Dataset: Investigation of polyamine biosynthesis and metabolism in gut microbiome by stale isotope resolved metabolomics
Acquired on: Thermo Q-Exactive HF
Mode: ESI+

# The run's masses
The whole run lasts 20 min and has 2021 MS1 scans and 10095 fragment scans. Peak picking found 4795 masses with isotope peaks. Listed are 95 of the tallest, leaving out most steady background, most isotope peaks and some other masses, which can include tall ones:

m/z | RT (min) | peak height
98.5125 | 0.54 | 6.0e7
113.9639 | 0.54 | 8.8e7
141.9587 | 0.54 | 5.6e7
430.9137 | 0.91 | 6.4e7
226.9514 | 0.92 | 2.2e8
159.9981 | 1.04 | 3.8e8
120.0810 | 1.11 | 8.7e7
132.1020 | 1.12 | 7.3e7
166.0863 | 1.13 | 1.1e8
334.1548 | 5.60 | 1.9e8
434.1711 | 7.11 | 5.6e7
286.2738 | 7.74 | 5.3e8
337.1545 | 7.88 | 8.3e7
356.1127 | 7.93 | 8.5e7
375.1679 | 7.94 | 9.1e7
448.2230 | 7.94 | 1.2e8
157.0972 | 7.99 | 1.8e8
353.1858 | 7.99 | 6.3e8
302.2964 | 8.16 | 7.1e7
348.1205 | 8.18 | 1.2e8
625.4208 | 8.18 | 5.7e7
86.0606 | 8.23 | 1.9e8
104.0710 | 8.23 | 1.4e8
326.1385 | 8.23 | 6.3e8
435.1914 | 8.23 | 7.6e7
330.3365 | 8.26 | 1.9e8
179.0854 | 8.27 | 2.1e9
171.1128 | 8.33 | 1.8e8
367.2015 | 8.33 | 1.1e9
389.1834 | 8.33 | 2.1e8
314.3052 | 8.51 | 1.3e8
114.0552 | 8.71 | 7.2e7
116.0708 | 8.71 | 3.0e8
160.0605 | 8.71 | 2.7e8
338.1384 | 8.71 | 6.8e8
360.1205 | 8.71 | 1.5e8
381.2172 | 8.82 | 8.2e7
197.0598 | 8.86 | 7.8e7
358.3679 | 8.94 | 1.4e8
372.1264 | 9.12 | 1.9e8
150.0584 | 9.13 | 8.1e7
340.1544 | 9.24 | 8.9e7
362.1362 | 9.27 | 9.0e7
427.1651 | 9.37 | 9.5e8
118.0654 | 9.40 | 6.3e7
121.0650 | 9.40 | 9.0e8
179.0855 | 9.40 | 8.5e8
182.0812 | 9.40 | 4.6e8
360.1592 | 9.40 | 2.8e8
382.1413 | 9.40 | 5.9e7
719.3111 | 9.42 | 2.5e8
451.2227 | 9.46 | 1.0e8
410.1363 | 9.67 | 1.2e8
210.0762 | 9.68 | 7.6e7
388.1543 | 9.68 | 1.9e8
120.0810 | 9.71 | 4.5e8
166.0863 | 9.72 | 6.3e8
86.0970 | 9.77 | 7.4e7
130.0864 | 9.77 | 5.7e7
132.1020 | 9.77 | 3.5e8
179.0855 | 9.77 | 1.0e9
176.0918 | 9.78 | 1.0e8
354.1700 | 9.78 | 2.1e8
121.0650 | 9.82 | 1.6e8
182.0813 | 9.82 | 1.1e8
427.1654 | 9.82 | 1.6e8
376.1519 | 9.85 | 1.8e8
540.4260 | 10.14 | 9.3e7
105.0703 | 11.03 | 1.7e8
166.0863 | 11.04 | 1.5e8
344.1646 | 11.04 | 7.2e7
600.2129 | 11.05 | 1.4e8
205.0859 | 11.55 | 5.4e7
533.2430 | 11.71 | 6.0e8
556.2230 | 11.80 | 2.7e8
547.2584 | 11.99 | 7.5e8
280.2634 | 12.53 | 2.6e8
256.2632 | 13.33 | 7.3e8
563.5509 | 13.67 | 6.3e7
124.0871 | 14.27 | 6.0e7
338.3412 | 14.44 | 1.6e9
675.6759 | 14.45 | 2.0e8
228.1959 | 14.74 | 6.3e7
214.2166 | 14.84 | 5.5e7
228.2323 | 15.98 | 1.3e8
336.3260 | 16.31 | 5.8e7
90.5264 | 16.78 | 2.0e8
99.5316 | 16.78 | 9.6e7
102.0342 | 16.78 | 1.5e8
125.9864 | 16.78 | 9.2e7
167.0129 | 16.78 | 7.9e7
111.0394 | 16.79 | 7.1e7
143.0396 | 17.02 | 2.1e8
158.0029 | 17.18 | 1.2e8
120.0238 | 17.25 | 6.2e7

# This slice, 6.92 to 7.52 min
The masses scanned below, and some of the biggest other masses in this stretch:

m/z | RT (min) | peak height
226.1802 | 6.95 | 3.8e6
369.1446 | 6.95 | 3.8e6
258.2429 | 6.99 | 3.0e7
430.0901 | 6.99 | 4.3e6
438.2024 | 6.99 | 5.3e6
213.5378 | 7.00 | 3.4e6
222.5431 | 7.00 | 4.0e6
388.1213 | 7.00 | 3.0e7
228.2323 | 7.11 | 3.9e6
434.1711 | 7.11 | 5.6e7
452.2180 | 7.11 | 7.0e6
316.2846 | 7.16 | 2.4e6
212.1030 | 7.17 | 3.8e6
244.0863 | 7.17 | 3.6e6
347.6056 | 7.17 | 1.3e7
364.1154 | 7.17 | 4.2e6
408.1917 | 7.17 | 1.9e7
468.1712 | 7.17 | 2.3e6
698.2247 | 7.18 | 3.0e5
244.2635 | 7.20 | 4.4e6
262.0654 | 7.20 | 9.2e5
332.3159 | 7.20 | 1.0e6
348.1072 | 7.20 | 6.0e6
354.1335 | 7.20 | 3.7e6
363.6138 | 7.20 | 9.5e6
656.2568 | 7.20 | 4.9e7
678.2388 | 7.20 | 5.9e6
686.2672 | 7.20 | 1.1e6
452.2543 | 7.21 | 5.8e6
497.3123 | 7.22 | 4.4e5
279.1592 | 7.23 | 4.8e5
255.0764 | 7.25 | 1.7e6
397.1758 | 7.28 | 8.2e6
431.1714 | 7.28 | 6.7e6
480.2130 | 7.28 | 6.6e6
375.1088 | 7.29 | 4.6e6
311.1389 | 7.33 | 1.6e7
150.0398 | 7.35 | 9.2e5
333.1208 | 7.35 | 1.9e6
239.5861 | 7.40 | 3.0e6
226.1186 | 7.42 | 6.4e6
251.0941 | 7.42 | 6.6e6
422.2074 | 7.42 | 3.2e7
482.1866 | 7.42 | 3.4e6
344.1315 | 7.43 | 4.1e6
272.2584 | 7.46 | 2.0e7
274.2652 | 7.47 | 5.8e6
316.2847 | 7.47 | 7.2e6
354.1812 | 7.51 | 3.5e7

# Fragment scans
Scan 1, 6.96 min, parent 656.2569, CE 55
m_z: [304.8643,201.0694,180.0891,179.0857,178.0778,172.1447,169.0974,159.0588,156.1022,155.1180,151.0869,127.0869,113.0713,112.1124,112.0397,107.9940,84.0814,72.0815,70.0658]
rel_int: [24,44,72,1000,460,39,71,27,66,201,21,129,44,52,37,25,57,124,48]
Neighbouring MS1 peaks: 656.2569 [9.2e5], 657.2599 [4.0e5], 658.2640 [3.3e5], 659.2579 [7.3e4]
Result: Best formula C31H36F2N7O5P as [M+H]+; not identified further.
Peaks: 70.0658: C4H8N+; 72.0815: C4H10N+; 84.0814: C5H10N+; 112.1124: C7H14N+; 113.0713: C5H9N2O+; 127.0869: C6H11N2O+; 178.0778: C9H9FN3+

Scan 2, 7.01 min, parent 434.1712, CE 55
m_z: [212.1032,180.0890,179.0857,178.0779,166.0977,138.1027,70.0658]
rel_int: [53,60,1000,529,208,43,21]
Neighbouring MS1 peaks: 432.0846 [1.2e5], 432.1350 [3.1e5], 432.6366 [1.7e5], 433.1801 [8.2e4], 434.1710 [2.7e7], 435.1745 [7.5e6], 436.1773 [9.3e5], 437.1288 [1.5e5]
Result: Best ion formula, uncertain: C24H24N3O5+.
Peaks: 138.1027: C7H12N3+; 166.0977: C8H12N3O+; 178.0779: C14H10+•; 179.0857: C14H11+; 212.1032: C9H14N3O3+

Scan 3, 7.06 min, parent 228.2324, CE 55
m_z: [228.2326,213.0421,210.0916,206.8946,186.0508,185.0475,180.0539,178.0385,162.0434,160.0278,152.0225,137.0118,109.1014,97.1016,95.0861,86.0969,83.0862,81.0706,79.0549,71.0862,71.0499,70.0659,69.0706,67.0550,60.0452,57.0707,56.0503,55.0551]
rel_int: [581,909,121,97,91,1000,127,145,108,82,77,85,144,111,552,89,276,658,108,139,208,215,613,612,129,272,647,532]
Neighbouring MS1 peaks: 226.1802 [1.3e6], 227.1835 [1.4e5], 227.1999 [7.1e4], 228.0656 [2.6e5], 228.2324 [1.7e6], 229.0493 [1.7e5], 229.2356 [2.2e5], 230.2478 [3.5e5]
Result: C14H30NO+; most likely C14H29NO as [M+H]+. No structure assigned.
Peaks: 55.0551: C4H7+ (C10H23NO lost); 56.0503: C3H6N+ (C11H24O lost); 57.0707: C4H9+ (C10H21NO lost); 60.0452: C2H6NO+ (C12H24 lost); 67.0550: C5H7+; 69.0706: C5H9+ (C9H21NO lost); 70.0659: C4H8N+ (C10H22O lost); 71.0499: C4H7O+ (C10H23N lost); 71.0862: C5H11+ (C9H19NO lost); 79.0549: C6H7+; 81.0706: C6H9+; 83.0862: C6H11+ (C8H19NO lost); 86.0969: C5H12N+ (C9H18O lost); 95.0861: C7H11+; 97.1016: C7H13+ (C7H17NO lost); 109.1014: C8H13+; 228.2326: precursor

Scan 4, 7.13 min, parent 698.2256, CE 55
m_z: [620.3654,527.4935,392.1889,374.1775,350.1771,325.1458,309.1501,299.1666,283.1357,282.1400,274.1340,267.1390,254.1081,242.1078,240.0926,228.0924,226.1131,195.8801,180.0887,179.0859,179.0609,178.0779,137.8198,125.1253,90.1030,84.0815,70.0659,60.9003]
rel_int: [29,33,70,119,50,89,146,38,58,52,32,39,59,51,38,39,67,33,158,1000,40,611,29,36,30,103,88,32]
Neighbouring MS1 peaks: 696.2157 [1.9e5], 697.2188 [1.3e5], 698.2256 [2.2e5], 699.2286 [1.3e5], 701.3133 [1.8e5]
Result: Small ions: 84.0815 C5H10N+, 70.0659 C4H8N+.

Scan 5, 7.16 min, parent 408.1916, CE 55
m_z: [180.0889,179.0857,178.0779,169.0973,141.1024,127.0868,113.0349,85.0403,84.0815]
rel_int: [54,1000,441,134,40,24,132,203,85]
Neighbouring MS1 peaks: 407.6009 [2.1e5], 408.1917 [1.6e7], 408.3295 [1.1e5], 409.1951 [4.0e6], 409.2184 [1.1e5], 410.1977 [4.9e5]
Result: C23H26N3O4+; most likely C23H25N3O4 as [M+H]+. No structure assigned. Likely class: Fluorenes.
Ranked candidates for C23H25N3O4 [M+H]+: O=C1CNC(=O)C(CCCCNC(=O)OCC2c3ccccc3-c3ccccc32)N1: 0.42; something else: 0.58
Peaks: 84.0815: C5H10N+; 85.0403: C3H5N2O+; 113.0349: C4H5N2O2+; 169.0973: C8H13N2O2+; 178.0779: C14H10+•; 179.0857: C14H11+

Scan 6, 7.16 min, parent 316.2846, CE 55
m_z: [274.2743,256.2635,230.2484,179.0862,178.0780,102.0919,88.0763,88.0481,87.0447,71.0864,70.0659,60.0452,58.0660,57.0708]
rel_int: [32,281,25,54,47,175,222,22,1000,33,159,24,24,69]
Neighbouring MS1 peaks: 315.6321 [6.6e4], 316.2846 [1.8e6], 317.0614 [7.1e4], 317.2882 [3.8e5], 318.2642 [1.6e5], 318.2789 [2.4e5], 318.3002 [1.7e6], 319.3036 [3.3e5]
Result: Tentatively 2-[dodecyl(2-hydroxyethyl)amino]ethyl acetate, CCCCCCCCCCCCN(CCO)CCOC(C)=O or a related isomer (C18H37NO3, [M+H]+).
Peaks: 57.0708: C4H9+; 70.0659: C4H8N+; 87.0447: C4H7O2+; 88.0763: C4H10NO+; 102.0919: C5H12NO+

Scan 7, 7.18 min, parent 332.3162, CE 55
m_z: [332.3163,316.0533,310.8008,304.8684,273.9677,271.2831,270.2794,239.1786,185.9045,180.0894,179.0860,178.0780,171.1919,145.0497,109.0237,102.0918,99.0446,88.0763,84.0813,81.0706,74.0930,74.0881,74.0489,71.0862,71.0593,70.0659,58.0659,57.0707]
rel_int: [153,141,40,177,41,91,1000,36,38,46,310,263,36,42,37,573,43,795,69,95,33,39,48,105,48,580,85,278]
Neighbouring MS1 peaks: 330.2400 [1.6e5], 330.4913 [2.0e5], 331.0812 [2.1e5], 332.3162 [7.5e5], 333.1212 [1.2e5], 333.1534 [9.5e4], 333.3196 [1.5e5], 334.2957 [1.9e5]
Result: The ion is C19H42NO3+.
Peaks: 57.0707: C4H9+; 71.0862: C5H11+; 81.0706: C6H9+; 99.0446: C5H7O2+; 332.3163: precursor

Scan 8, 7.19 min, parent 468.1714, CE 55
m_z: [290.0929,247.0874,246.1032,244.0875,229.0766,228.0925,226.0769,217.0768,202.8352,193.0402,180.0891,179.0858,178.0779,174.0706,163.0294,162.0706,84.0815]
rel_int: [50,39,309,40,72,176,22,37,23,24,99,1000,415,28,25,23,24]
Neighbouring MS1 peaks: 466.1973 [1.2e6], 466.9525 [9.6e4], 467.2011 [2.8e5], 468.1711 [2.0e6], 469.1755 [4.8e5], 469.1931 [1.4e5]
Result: Unassigned.

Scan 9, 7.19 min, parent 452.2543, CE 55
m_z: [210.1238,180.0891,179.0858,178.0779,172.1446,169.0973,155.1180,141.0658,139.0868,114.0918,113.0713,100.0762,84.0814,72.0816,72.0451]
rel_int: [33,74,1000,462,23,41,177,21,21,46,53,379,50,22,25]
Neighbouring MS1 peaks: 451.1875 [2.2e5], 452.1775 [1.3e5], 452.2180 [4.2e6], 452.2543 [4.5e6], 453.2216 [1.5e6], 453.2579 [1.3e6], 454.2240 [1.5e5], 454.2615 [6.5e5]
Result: Best ion formula, uncertain: C26H34N3O4+.
Peaks: 84.0814: C5H10N+; 100.0762: C5H10NO+; 113.0713: C5H9N2O+; 114.0918: C6H12NO+; 155.1180: C8H15N2O+; 169.0973: C8H13N2O2+; 178.0779: C14H10+•; 179.0858: C14H11+

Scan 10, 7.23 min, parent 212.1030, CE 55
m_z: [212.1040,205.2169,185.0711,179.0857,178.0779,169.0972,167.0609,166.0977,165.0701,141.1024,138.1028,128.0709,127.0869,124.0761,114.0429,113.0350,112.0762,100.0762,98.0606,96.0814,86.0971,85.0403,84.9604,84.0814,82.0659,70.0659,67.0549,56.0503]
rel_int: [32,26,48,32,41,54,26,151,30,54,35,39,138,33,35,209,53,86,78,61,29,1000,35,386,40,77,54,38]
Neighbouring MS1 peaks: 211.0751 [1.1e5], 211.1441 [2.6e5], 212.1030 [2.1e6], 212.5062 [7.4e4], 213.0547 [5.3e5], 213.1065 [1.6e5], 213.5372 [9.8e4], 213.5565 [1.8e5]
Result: The ion is C9H14N3O3+.
Peaks: 67.0549: C5H7+ (C4H7N3O3 lost); 70.0659: C4H8N+ (C5H6N2O3 lost); 82.0659: C5H8N+ (C4H6N2O3 lost); 84.0814: C5H10N+ (C4H4N2O3 lost); 85.0403: C3H5N2O+ (C6H9NO2 lost); 96.0814: C6H10N+ (C3H4N2O3 lost); 98.0606: C5H8NO+ (C4H6N2O2 lost); 100.0762: C5H10NO+ (C4H4N2O2 lost); 112.0762: C6H10NO+ (C3H4N2O2 lost); 113.0350: C4H5N2O2+ (C5H9NO lost); 127.0869: C6H11N2O+ (C3H3NO2 lost); 141.1024: C7H13N2O+ (C2HNO2 lost); 166.0977: C8H12N3O+ (CH2O2 lost); 169.0972: C8H13N2O2+ (HNCO lost); 212.1040: precursor

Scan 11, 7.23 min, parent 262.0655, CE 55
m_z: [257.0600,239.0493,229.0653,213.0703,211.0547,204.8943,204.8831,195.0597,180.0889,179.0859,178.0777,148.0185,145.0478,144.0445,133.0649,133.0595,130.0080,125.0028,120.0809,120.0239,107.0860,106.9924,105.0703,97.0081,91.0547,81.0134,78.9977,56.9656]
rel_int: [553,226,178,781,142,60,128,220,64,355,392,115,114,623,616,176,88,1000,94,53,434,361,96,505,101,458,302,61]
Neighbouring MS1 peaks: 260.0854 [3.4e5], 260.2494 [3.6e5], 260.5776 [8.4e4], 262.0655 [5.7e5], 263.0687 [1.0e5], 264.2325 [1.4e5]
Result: Small ions: 120.0809 C8H10N+, 107.0860 C8H11+, 105.0703 C8H9+, 91.0547 C7H7+.

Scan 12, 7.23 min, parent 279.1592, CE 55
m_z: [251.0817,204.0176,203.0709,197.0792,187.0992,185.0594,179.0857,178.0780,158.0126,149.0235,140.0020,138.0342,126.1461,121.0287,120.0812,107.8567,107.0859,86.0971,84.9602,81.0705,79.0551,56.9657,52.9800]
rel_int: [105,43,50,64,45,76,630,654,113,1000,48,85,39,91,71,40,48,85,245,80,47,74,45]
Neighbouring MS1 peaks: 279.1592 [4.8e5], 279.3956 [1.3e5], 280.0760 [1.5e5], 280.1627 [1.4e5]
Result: The ion is C16H23O4+. Likely class: Benzene and substituted derivatives.
Ranked candidates for C16H22O4 [M+H]+: Dibutyl phthalate, CCCCOC(=O)c1ccccc1C(=O)OCCCC: 0.19; Octyl hydrogen phthalate, CCCCCCCCOC(=O)c1ccccc1C(=O)O: 0.09; Diisobutyl phthalate, CC(C)COC(=O)c1ccccc1C(=O)OCC(C)C: 0.06; something else: 0.66
Peaks: 79.0551: C6H7+; 81.0705: C6H9+ (C10H14O4 lost); 107.0859: C8H11+ (C8H12O4 lost); 121.0287: C7H5O2+ (C9H18O2 lost); 149.0235: C8H5O3+ (C8H18O lost); 178.0780: C14H10+•; 179.0857: C14H11+

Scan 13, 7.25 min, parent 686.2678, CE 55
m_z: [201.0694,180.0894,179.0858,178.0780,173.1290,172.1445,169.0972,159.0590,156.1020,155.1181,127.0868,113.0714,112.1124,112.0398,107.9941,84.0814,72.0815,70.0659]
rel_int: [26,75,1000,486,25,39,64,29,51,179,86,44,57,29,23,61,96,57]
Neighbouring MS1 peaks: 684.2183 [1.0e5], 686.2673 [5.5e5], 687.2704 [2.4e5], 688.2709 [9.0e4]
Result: Small ions: 127.0868 C6H11N2O+, 112.1124 C7H14N+, 84.0814 C5H10N+, 72.0815 C4H10N+, 70.0659 C4H8N+. Tentative formulas, best first: C32H39F2N7O6P+ 0.15.

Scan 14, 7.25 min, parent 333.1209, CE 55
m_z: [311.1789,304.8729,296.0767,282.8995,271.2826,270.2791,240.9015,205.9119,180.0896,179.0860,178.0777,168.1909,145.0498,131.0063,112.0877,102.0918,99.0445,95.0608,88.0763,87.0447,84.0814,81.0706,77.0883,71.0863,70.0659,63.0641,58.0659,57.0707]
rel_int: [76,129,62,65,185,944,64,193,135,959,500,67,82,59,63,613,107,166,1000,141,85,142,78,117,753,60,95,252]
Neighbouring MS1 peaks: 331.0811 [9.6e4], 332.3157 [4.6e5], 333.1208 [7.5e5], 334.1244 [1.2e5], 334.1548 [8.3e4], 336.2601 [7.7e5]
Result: C18H18N2NaO3+; most likely C18H18N2O3 as [M+Na]+. No structure assigned. Likely class: Fluorenes. This ion alone may not settle the call.
Peaks: 57.0707: C4H9+; 58.0659: C3H8N+; 70.0659: C4H8N+; 71.0863: C5H11+; 81.0706: C6H9+; 84.0814: C5H10N+; 87.0447: C4H7O2+; 88.0763: C4H10NO+; 95.0608: C5H7N2+; 99.0445: C5H7O2+; 102.0918: C5H12NO+; 178.0777: C14H10+•; 179.0860: C14H11+ (C4H7N2NaO3 lost)

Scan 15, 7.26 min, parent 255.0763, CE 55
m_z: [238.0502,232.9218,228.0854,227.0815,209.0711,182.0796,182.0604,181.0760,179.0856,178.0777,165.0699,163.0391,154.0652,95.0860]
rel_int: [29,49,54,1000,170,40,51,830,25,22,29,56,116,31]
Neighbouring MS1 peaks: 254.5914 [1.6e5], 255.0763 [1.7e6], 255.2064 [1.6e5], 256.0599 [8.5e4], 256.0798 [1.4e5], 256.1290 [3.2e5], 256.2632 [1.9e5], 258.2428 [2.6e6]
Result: C14H11N2O3+; most likely C14H10N2O3 as [M+H]+. No structure assigned.
Ranked candidates for C14H10N2O3 [M+H]+: 9H-Pyrido(3,4-b)indole-3-carboxylic acid, 1-acetyl-, CC(=O)c1nc(C(=O)O)cc2c1[nH]c1ccccc12: 0.15; O=C(O)c1cc2c([nH]c3ccccc32)c(C=CO)n1 (in silico): 0.10; something else: 0.75
Peaks: 154.0652: C11H8N+ (C3H3NO3 lost); 163.0391: C9H7O3+ (C5H4N2 lost); 181.0760: C12H9N2+ (C2H2O3 lost); 182.0604: C12H8NO+ (C2H3NO2 lost); 209.0711: C13H9N2O+ (CH2O2 lost)

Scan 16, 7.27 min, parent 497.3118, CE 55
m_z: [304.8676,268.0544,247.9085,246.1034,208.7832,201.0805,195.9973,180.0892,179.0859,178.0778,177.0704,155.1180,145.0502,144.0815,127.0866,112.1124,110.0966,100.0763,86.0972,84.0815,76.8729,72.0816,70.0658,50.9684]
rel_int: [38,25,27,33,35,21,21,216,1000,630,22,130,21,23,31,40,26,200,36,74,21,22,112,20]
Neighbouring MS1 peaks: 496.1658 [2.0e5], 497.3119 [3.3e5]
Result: Small ions: 100.0763 C5H10NO+, 84.0815 C5H10N+, 70.0658 C4H8N+.

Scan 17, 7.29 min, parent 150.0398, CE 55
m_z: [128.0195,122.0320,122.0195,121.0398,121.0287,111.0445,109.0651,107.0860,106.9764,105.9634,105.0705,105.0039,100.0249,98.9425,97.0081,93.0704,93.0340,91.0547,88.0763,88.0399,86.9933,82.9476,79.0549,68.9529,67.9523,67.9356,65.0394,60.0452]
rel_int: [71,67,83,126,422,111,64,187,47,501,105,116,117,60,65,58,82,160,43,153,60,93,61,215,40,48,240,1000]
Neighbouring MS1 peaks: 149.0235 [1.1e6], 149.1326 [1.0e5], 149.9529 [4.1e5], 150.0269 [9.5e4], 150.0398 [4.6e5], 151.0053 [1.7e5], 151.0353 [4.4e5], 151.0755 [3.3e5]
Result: C4H8NO5+; most likely C4H7NO5 as [M+H]+. No structure assigned. Some main peaks are unassigned, so the spectrum may be mixed. The spectrum may be mixed.

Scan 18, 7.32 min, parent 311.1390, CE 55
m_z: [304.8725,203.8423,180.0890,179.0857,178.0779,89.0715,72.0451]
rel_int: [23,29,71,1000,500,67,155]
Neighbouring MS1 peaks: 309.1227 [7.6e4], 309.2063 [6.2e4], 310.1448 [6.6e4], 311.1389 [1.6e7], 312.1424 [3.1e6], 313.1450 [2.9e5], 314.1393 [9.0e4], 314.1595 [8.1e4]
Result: Comes out with scan 14, and together they fit one molecule, C18H18N2O3, as [M+Na]+ there and [M+H]+ here. So this ion is probably C18H19N2O3+.
Ranked candidates: 9H-fluoren-9-ylmethyl N-(3-amino-3-oxopropyl)carbamate, NC(=O)CCNC(=O)OCC1c2ccccc2-c2ccccc21 as [M+H]+ (in silico): 0.14; 9H-fluoren-9-ylmethyl 3-oxoazetidine-1-carboxylate, O=C1CN(C(=O)OCC2c3ccccc3-c3ccccc32)C1 as [M+NH4]+: 0.05; something else: 0.81
Peaks: 72.0451: C3H6NO+; 89.0715: C3H9N2O+; 178.0779: C14H10+•; 179.0857: C14H11+ (C4H8N2O3 lost)

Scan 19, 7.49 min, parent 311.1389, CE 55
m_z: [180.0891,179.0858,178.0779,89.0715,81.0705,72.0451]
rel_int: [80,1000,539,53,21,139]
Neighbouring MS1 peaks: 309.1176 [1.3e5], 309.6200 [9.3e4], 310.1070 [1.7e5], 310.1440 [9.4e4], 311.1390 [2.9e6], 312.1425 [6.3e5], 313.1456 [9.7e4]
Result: This mass peaks at the same time as that of scan 14, and the two masses fit one molecule, C18H18N2O3, as [M+Na]+ there and [M+H]+ here. That would make the ion C18H19N2O3+.
Ranked candidates: 9H-fluoren-9-ylmethyl N-(3-amino-3-oxopropyl)carbamate, NC(=O)CCNC(=O)OCC1c2ccccc2-c2ccccc21 as [M+H]+ (in silico): 0.14; 9H-fluoren-9-ylmethyl 3-oxoazetidine-1-carboxylate, O=C1CN(C(=O)OCC2c3ccccc3-c3ccccc32)C1 as [M+NH4]+: 0.05; something else: 0.81
Peaks: 72.0451: C3H6NO+; 89.0715: C3H9N2O+; 178.0779: C14H10+•; 179.0858: C14H11+ (C4H8N2O3 lost)

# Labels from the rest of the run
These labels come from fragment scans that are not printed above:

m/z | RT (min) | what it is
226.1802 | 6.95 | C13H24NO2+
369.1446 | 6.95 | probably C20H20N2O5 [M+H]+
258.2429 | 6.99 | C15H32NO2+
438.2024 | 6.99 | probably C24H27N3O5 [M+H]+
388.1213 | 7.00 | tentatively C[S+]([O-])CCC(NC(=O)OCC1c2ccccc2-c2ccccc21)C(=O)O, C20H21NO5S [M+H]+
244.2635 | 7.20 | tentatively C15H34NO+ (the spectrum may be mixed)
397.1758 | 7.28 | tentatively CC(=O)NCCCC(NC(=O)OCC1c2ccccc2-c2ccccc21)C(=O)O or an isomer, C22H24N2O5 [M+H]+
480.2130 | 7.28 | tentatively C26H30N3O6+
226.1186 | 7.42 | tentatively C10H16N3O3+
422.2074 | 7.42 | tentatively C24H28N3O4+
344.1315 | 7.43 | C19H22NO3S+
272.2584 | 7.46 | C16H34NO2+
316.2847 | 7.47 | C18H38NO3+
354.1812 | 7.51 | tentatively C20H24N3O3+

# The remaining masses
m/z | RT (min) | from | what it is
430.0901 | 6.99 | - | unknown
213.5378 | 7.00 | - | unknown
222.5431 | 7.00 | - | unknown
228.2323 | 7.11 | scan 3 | probably C14H29NO [M+H]+
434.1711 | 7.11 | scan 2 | tentatively C24H24N3O5+
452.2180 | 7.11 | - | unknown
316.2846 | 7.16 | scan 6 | tentatively 2-[dodecyl(2-hydroxyethyl)amino]ethyl acetate or an isomer, C18H37NO3 [M+H]+, usually a lab contaminant
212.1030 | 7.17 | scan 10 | C9H14N3O3+
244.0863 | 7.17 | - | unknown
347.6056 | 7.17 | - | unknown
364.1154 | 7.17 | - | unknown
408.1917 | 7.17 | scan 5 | probably C23H25N3O4 [M+H]+
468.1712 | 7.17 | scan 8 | unknown
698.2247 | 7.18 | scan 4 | unknown
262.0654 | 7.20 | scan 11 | unknown
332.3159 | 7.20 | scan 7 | C19H42NO3+
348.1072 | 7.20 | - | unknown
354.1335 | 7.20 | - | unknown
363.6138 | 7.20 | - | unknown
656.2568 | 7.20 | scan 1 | probably C31H36F2N7O5P [M+H]+
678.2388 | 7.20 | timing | probably [M+Na]+ of the molecule that gives 656.2568 (C31H36F2N7O5P)
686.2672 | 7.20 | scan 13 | unknown
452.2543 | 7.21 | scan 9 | tentatively C26H34N3O4+
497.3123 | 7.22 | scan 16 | unknown
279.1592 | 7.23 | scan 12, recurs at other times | C16H23O4+ (perhaps background, or a peak's tail)
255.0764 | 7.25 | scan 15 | probably C14H10N2O3 [M+H]+
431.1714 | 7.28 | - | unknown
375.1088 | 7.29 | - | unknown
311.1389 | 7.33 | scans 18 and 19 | probably C18H18N2O3 [M+H]+
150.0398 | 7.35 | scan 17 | probably C4H7NO5 [M+H]+ (the spectrum may be mixed)
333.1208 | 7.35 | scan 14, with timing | probably [M+Na]+ of the molecule that gives 311.1389 (C18H18N2O3)
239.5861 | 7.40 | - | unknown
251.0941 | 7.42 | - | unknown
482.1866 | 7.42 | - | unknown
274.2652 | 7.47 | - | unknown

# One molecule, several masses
- At 7.20 min, 2 masses probably come from one molecule, C31H36F2N7O5P: 656.2568 [M+H]+ and 678.2388 [M+Na]+.
- At 7.33 min, 2 masses probably come from one molecule, C18H18N2O3: 311.1389 [M+H]+ and 333.1208 [M+Na]+.